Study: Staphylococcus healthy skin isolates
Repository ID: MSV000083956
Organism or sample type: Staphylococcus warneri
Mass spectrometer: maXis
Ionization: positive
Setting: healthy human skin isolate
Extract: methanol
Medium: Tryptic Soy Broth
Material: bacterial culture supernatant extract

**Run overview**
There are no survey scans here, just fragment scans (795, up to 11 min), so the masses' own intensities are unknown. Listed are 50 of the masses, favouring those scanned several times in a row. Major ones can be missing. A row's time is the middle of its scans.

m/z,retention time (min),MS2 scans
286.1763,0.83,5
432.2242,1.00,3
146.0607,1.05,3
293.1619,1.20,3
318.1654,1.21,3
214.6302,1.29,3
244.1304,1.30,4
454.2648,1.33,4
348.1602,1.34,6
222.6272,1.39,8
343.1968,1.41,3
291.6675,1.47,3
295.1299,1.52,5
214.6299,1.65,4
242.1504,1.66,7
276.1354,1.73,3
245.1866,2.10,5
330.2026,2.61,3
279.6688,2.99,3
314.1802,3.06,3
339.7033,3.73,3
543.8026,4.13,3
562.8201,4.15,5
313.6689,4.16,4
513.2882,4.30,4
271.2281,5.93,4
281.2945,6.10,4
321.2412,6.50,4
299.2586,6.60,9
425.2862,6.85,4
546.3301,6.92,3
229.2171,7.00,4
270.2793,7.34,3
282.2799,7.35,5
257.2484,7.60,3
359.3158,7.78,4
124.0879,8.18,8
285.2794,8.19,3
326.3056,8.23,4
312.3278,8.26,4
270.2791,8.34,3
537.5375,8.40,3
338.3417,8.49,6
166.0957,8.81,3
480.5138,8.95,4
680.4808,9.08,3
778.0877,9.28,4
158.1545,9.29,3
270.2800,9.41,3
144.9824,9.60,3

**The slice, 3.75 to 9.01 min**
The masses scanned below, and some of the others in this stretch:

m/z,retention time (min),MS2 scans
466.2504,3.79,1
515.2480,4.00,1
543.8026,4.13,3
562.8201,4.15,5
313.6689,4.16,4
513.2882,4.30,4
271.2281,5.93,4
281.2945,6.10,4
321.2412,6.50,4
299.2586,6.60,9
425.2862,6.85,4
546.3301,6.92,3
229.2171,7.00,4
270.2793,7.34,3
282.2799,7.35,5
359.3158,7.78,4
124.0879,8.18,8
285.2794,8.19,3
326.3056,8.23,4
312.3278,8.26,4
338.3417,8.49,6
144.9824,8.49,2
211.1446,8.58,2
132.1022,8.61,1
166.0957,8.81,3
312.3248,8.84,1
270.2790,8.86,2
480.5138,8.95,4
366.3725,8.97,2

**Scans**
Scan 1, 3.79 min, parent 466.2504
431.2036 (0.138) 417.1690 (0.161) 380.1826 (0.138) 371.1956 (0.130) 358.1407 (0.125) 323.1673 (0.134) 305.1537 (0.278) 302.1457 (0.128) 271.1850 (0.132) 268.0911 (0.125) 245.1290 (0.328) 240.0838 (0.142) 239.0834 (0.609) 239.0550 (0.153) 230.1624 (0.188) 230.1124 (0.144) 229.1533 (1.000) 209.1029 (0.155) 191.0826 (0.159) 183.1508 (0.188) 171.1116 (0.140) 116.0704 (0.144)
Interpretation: Fragments with one fitting formula: 116.0704 C5H10NO2+.

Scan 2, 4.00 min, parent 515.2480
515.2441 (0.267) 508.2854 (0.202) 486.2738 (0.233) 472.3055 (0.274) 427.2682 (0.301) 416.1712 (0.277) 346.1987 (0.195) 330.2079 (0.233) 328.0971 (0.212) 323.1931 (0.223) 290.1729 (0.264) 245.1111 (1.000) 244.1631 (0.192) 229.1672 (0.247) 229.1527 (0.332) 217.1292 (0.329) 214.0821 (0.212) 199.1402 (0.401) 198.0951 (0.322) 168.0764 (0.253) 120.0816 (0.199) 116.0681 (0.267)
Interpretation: Best ion formula, uncertain: C24H36N4NaO7+. This ion alone may not settle the call. Confidence 0.73.
Peak assignments: m/z 515.2441 C24H36N4NaO7+ precursor | m/z 330.2079 C20H28NO3+ | m/z 199.1402 C8H20N2NaO2+ | m/z 120.0816 C8H10N+

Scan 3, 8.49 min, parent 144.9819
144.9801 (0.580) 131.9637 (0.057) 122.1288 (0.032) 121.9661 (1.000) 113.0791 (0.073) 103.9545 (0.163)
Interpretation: Likely inorganic or metal-containing ion. Confidence 0.80.

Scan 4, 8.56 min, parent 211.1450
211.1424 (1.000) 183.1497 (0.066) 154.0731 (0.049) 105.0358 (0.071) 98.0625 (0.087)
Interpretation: Best ion formula, uncertain: C11H19N2O2+.

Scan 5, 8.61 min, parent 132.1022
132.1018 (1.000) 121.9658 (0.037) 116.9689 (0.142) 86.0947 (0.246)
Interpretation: Ion C6H14NO2+, likely [M+H]+ of C6H13NO2; structure open. Confidence 0.87. Likely class: Carboxylic acids and derivatives. A better scan would help confirm this.
Chance of each structure for C6H13NO2 [M+H]+: Isoleucine, CCC(C)C(N)C(=O)O 0.27 | Leucine, CC(C)CC(N)C(=O)O 0.05 | other 0.68
Peak assignments: m/z 132.1018 C6H14NO2+ precursor | m/z 86.0947 C5H12N+ (CH2O2 lost)

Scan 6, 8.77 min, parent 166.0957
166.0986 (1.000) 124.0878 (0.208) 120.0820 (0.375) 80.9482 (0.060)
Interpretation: Ion C8H12N3O+, likely [M+H]+ of C8H11N3O; structure open.

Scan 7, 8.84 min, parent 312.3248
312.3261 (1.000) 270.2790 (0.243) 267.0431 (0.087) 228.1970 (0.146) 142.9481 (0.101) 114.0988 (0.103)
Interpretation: Best ion formula, uncertain: C20H42NO+.

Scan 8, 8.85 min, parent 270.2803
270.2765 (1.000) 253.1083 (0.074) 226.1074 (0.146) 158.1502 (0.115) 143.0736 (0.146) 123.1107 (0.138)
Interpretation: Best ion formula, uncertain: C17H36NO+. A better scan would help confirm this.

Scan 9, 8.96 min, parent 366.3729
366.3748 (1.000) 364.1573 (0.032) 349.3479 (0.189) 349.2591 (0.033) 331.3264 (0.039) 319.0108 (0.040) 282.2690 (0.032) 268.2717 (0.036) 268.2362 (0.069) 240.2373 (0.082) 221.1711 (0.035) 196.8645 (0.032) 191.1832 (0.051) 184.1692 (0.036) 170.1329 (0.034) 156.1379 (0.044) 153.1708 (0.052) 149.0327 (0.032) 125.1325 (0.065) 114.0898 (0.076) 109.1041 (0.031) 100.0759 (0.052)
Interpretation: Tentatively the lipid FA 24:1 amide (C24H47NO, [M+H]+).

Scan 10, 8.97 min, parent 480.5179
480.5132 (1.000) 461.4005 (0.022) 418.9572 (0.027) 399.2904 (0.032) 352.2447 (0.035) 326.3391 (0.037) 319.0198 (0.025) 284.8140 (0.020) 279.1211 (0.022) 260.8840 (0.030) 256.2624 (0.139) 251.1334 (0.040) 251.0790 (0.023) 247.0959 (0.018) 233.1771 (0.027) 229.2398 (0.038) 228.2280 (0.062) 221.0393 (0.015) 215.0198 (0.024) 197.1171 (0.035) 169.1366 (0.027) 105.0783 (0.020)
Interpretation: Best ion formula, uncertain: C32H66NO+. A better scan would help confirm this.

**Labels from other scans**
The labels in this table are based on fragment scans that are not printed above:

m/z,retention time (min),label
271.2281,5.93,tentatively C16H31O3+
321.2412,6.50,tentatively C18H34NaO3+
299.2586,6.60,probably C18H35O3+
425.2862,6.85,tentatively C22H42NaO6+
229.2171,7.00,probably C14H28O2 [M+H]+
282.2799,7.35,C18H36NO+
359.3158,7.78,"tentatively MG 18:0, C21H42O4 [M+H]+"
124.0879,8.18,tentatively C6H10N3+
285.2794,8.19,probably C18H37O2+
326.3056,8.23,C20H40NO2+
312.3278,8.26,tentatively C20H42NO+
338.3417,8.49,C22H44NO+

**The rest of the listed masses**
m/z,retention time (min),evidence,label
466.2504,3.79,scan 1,not assigned
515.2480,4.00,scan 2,tentatively C24H36N4NaO7+
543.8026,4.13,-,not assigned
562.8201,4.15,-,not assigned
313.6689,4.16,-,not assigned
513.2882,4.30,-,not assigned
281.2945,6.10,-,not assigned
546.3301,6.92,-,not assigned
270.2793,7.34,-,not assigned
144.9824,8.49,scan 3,probably an inorganic or metal-containing ion
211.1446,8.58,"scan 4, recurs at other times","tentatively C11H19N2O2+ (perhaps background, or a peak's tail)"
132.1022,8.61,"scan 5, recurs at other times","probably C6H13NO2 [M+H]+ (perhaps background, or a peak's tail)"
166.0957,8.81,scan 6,probably C8H11N3O [M+H]+
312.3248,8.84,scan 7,tentatively C20H42NO+
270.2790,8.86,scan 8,tentatively C17H36NO+
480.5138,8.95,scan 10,tentatively C32H66NO+
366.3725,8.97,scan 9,"tentatively FA 24:1 amide, C24H47NO [M+H]+, usually a lab contaminant"